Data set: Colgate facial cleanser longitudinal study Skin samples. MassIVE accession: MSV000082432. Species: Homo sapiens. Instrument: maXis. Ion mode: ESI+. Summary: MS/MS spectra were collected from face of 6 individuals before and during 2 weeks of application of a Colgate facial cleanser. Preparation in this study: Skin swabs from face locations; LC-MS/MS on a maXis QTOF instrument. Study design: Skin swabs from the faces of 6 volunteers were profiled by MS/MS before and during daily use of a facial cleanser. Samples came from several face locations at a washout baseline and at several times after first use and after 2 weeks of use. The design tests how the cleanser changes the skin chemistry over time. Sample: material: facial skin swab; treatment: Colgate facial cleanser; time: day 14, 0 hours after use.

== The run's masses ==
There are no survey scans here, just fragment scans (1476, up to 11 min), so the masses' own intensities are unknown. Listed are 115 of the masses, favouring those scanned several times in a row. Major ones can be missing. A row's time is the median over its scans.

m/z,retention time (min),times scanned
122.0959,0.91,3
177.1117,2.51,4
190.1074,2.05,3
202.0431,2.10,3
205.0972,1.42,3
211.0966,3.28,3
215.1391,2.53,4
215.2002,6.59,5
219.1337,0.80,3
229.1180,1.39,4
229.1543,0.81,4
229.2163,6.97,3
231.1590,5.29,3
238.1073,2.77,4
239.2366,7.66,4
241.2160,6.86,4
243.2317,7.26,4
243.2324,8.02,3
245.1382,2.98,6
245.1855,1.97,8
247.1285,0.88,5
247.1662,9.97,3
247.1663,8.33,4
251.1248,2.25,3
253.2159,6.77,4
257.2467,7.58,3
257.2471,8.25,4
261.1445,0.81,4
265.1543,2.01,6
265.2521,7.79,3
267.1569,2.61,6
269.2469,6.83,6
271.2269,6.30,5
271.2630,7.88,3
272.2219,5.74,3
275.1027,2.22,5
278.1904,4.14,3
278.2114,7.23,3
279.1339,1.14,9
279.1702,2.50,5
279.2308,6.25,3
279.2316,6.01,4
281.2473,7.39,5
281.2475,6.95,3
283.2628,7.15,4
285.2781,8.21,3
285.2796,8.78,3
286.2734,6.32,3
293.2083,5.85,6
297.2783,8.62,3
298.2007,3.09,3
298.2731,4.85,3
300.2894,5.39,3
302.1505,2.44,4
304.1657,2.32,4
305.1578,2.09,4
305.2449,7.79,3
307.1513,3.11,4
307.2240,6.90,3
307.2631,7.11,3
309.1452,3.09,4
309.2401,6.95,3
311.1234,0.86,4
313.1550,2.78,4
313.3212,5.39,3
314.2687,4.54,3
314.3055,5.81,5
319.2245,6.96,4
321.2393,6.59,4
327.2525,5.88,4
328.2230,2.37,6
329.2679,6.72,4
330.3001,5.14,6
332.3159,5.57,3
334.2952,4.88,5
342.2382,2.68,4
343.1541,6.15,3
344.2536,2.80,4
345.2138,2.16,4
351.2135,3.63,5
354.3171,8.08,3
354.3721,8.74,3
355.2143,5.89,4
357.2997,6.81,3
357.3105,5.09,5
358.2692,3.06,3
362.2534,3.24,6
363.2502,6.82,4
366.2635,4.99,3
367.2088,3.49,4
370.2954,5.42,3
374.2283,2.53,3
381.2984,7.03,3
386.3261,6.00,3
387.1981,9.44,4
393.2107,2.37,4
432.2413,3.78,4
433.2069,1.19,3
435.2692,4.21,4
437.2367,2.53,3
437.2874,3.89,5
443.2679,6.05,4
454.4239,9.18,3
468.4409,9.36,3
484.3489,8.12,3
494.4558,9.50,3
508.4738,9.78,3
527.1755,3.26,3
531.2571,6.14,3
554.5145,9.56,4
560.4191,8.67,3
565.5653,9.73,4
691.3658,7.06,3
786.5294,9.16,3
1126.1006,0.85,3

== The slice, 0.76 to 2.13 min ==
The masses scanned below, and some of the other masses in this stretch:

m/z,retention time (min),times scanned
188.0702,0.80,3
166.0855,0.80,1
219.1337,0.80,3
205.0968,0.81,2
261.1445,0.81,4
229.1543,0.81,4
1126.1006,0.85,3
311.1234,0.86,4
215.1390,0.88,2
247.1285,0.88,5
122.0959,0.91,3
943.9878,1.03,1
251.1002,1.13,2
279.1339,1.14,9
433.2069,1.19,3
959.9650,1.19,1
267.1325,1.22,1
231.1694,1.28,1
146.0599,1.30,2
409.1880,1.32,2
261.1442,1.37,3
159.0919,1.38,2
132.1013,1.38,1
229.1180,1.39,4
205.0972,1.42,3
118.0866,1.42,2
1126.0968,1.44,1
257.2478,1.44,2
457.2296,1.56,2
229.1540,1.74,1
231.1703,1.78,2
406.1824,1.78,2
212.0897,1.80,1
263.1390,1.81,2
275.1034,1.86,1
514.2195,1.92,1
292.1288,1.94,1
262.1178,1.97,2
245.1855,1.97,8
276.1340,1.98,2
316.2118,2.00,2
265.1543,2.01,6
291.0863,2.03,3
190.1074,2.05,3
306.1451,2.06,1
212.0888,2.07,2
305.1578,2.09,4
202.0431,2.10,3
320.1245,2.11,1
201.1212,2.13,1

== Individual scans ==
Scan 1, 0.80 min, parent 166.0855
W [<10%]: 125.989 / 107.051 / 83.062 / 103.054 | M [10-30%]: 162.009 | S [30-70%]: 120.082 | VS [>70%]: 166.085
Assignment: The ion is C9H12NO2+.
Fragment ions:
- 166.085 = precursor
- 120.082 = C8H10N+
- 103.054 = C8H7+

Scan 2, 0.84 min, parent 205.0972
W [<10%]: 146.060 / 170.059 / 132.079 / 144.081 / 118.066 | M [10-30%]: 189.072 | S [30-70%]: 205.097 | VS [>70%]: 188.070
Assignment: The ion is C11H13N2O2+. Likely class: Indoles and derivatives.
Fragment ions:
- 205.097 = precursor
- 188.070 = C11H10NO2+
- 146.060 = C9H8NO+

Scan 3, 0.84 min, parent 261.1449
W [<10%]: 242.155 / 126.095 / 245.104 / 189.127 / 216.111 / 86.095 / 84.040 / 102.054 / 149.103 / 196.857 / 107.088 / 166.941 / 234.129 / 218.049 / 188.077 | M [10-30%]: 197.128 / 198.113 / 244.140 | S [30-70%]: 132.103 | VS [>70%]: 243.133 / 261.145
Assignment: C11H21N2O5+; most likely C11H20N2O5 as [M+H]+. No structure assigned.
Structure candidates for C11H20N2O5 [M+H]+, most likely first:
- 0.17 Glu-Leu, CC(C)CC(NC(=O)C(N)CCC(=O)O)C(=O)O
- 0.14 glutamylisoleucine, CCC(C)C(NC(=O)C(N)CCC(=O)O)C(=O)O
- 0.05 gamma-Glutamylleucine, CC(C)CC(NC(=O)CCC(N)C(=O)O)C(=O)O
- 0.64 other
Fragment ions:
- 261.145 = precursor
- 243.133 = C11H19N2O4+
- 198.113 = C10H16NO3+
- 197.128 = C10H17N2O2+
- 132.103 = C6H14NO2+
- 102.054 = C4H8NO2+
- 86.095 = C5H12N+

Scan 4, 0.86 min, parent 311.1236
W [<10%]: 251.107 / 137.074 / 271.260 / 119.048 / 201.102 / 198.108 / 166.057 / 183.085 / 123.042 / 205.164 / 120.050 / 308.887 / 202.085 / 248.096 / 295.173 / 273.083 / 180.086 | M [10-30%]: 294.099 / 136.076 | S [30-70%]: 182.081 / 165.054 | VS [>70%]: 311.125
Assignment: [M+H]+ of C14H18N2O6. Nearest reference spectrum Glutamyltyrosine, NC(CCC(O)=NC(Cc1ccc(O)cc1)C(=O)O)C(=O)O; the fit is partial, so an isomer is as likely.
Fragment ions:
- 311.125 = precursor
- 294.099 = C14H16NO6+
- 202.085 = C12H12NO2+
- 182.081 = C9H12NO3+
- 165.054 = C9H9O3+
- 136.076 = C8H10NO+
- 119.048 = C8H7O+

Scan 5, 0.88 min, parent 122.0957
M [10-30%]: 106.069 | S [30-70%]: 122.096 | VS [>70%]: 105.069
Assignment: The ion is C8H12N+.
Fragment ions:
- 122.096 = precursor
- 105.069 = C8H9+

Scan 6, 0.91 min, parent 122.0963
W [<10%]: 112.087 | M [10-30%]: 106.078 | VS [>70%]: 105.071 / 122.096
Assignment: The ion is C8H12N+.
Fragment ions:
- 122.096 = precursor
- 105.071 = C8H9+

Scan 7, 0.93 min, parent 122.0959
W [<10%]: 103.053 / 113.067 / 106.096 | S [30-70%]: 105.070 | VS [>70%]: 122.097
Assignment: The ion is C8H12N+.
Fragment ions:
- 122.097 = precursor
- 105.070 = C8H9+

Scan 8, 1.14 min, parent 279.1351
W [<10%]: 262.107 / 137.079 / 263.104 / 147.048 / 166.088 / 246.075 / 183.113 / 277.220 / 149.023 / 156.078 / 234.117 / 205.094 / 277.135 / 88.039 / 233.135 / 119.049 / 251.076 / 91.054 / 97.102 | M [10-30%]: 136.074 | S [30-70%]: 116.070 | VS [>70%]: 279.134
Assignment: Level 3: C14H18N2O4 | [M+H]+ | tyrosyl-proline or isomer | NC(Cc1ccc(O)cc1)C(=O)N1CCCC1C(=O)O.
Fragment ions:
- 279.134 = precursor
- 263.104 = C13H15N2O4+
- 262.107 = C14H16NO4+
- 149.023 = C8H5O3+
- 136.074 = C8H10NO+
- 119.049 = C8H7O+
- 116.070 = C5H10NO2+
- 91.054 = C7H7+

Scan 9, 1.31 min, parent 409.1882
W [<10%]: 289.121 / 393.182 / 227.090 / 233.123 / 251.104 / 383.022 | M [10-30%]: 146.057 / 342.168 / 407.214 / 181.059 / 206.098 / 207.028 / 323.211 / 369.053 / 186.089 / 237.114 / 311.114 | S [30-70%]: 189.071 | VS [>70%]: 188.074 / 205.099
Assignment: Best ion formula, uncertain: C22H25N4O4+. Another ion of the same compound would help confirm this.

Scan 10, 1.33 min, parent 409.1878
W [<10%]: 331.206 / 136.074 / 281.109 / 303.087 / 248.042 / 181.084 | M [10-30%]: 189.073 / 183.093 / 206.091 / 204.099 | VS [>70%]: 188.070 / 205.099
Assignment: The ion is C22H25N4O4+. Likely class: Indoles and derivatives.
Fragment ions:
- 206.091 = C10H12N3O2+
- 204.099 = C7H14N3O4+
- 188.070 = C11H10NO2+

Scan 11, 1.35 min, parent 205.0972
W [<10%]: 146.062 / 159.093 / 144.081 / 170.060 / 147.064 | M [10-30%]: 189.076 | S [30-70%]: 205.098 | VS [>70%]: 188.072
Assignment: The ion is C11H13N2O2+.
Fragment ions:
- 205.098 = precursor
- 188.072 = C11H10NO2+

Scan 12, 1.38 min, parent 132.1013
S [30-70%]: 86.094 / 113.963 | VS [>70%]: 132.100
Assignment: Best ion formula, uncertain: C6H14NO2+. This scan alone may not settle the call.

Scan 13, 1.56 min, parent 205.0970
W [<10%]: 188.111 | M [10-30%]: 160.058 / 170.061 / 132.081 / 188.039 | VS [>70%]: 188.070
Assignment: C11H13N2O2+; most likely C11H12N2O2 as [M+H]+. No structure assigned.
Structure candidates for C11H12N2O2 [M+H]+, most likely first:
- 0.11 2-(1H-indol-3-ylmethylamino)acetic acid, O=C(O)CNCc1c[nH]c2ccccc12
- 0.89 other
Fragment ions:
- 188.070 = C11H10NO2+
- 170.061 = C11H8NO+
- 132.081 = C9H10N+

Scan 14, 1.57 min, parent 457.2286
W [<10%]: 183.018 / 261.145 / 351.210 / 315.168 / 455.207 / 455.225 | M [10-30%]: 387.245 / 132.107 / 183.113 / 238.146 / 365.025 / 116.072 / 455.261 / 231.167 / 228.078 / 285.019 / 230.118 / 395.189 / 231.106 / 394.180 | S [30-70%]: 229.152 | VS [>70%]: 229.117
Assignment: C20H33N4O8+; most likely C10H16N2O4 as [2M+H]+. No structure assigned. Another ion of the same compound would help confirm this.
Fragment ions:
- 395.189 = C18H27N4O6+
- 261.145 = C11H21N2O5+
- 229.117 = C10H17N2O4+
- 183.113 = C9H15N2O2+

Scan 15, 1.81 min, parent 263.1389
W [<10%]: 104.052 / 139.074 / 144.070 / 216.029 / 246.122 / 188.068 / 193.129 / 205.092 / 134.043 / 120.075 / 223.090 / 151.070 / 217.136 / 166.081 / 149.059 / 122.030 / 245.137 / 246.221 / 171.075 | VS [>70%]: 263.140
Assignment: Best ion formula, uncertain: C14H19N2O3+. This scan alone may not settle the call.

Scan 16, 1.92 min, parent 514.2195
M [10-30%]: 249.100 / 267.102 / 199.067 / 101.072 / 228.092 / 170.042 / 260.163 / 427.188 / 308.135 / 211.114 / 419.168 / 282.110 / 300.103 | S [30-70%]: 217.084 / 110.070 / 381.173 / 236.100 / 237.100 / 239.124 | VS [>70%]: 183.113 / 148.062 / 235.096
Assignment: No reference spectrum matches. No formula scored well. Small ions: 101.072 C4H9N2O+.

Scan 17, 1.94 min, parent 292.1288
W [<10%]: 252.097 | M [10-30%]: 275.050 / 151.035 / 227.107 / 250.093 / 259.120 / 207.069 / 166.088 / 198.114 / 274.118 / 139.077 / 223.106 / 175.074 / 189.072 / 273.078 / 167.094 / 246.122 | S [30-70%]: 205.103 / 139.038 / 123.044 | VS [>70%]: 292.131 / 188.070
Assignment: C14H18N3O4+; most likely C14H17N3O4 as [M+H]+. No structure assigned.
Structure candidates for C14H17N3O4 [M+H]+, most likely first:
- 0.28 NC(CO)C(=O)NC(Cc1c[nH]c2ccccc12)C(=O)O
- 0.72 other
Fragment ions:
- 292.131 = precursor
- 274.118 = C14H16N3O3+
- 252.097 = C11H14N3O4+
- 246.122 = C13H16N3O2+
- 223.106 = C11H15N2O3+
- 188.070 = C11H10NO2+
- 175.074 = C11H11O2+
- 139.038 = C7H7O3+
- 123.044 = C7H7O2+

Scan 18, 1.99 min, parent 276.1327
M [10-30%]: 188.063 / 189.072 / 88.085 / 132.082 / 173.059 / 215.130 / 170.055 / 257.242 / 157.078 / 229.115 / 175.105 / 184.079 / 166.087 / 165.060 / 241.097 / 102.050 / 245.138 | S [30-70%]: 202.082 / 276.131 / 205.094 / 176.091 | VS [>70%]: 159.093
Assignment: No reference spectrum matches. No formula scored well. Neutral losses: H2O + NH3 to 241.097.

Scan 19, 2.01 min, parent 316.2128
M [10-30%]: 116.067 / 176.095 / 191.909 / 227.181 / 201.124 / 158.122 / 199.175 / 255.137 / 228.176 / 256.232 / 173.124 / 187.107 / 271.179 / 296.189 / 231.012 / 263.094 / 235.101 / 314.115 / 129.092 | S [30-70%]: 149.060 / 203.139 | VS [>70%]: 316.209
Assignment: Best ion formula, uncertain: C16H30NO5+. This scan alone may not settle the call. Much of the strong signal is not assigned to this ion.

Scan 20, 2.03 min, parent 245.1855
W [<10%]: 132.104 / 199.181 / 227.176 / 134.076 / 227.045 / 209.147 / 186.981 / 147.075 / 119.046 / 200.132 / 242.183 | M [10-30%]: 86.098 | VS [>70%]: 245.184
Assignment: C12H25N2O3+; most likely C12H24N2O3 as [M+H]+. No structure assigned.
Structure candidates for C12H24N2O3 [M+H]+, most likely first:
- 0.08 H-Leu-Ile-OH, CCC(C)C(NC(=O)C(N)CC(C)C)C(=O)O
- 0.08 Leucylleucine, CC(C)CC(N)C(=O)NC(CC(C)C)C(=O)O
- 0.06 3-methyl-2-(pentylcarbamoylamino)pentanoic acid, CCCCCNC(=O)NC(C(=O)O)C(C)CC
- 0.78 other
Fragment ions:
- 245.184 = precursor
- 227.176 = C12H23N2O2+
- 199.181 = C11H23N2O+
- 147.075 = C5H11N2O3+
- 119.046 = C3H7N2O3+
- 86.098 = C5H12N+

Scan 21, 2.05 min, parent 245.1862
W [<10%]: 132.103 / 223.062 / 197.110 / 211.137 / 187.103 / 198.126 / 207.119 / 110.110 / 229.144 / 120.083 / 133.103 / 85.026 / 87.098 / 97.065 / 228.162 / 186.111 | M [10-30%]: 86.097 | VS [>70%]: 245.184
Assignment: C12H25N2O3+; most likely C12H24N2O3 as [M+H]+. No structure assigned.
Structure candidates for C12H24N2O3 [M+H]+, most likely first:
- 0.05 H-Leu-Ile-OH, CCC(C)C(NC(=O)C(N)CC(C)C)C(=O)O
- 0.05 Leucylleucine, CC(C)CC(N)C(=O)NC(CC(C)C)C(=O)O
- 0.04 4-methyl-2-(pentylcarbamoylamino)pentanoic acid, CCCCCNC(=O)NC(CC(C)C)C(=O)O
- 0.86 other
Fragment ions:
- 245.184 = precursor
- 132.103 = C6H14NO2+
- 97.065 = C6H9O+
- 86.097 = C5H12N+

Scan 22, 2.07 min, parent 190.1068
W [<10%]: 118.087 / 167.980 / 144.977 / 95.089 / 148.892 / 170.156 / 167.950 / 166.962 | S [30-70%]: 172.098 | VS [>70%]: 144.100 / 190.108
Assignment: The ion is C8H16NO4+. Likely class: Carboxylic acids and derivatives.
Fragment ions:
- 190.108 = precursor
- 172.098 = C8H14NO3+
- 144.100 = C7H14NO2+
- 118.087 = C5H12NO2+

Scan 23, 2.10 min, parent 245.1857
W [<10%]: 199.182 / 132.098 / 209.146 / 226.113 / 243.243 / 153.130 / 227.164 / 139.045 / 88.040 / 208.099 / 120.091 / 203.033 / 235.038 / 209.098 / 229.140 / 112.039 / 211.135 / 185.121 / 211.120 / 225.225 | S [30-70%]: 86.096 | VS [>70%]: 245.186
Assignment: C12H25N2O3+; most likely C12H24N2O3 as [M+H]+. No structure assigned.
Fragment ions:
- 245.186 = precursor
- 199.182 = C11H23N2O+
- 112.039 = C5H6NO2+
- 88.040 = C3H6NO2+
- 86.096 = C5H12N+

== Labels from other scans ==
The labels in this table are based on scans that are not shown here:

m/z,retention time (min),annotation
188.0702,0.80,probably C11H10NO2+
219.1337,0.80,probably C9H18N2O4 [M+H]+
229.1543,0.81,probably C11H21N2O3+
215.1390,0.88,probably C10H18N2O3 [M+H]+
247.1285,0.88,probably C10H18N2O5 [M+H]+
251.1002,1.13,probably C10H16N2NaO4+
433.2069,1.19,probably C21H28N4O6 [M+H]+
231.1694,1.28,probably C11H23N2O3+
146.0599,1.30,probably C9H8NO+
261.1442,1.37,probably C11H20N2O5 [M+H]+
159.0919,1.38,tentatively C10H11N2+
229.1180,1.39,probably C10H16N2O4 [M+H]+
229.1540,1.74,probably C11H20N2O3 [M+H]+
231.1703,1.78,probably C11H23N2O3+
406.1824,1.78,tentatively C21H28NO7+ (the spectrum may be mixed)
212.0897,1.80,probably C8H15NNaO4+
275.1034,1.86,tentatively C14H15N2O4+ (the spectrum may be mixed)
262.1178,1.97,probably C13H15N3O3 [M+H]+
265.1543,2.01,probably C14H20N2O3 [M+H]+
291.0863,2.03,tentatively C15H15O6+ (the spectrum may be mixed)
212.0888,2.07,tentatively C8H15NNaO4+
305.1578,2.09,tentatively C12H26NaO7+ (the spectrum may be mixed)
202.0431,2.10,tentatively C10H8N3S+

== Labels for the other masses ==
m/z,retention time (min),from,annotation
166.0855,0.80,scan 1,C9H12NO2+
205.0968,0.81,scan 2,C11H13N2O2+
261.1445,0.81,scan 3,probably C11H20N2O5 [M+H]+
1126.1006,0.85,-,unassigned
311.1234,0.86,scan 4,"tentatively Glutamyltyrosine or an isomer, C14H18N2O6 [M+H]+"
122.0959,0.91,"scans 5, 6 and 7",C8H12N+
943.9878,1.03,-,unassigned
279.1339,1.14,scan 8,"tentatively tyrosyl-proline or an isomer, C14H18N2O4 [M+H]+"
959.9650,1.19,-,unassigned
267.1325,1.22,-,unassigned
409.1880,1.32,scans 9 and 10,tentatively C22H25N4O4+
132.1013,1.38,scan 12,tentatively C6H14NO2+
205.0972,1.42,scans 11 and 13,probably C11H12N2O2 [M+H]+
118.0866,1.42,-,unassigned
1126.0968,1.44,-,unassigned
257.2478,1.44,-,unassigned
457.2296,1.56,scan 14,probably C10H16N2O4 [2M+H]+
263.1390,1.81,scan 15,tentatively C14H19N2O3+
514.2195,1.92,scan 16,unassigned
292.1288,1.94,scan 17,probably C14H17N3O4 [M+H]+
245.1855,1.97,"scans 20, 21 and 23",probably C12H24N2O3 [M+H]+
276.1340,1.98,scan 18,unassigned
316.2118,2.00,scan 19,tentatively C16H30NO5+ (the spectrum may be mixed)
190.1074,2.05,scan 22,C8H16NO4+
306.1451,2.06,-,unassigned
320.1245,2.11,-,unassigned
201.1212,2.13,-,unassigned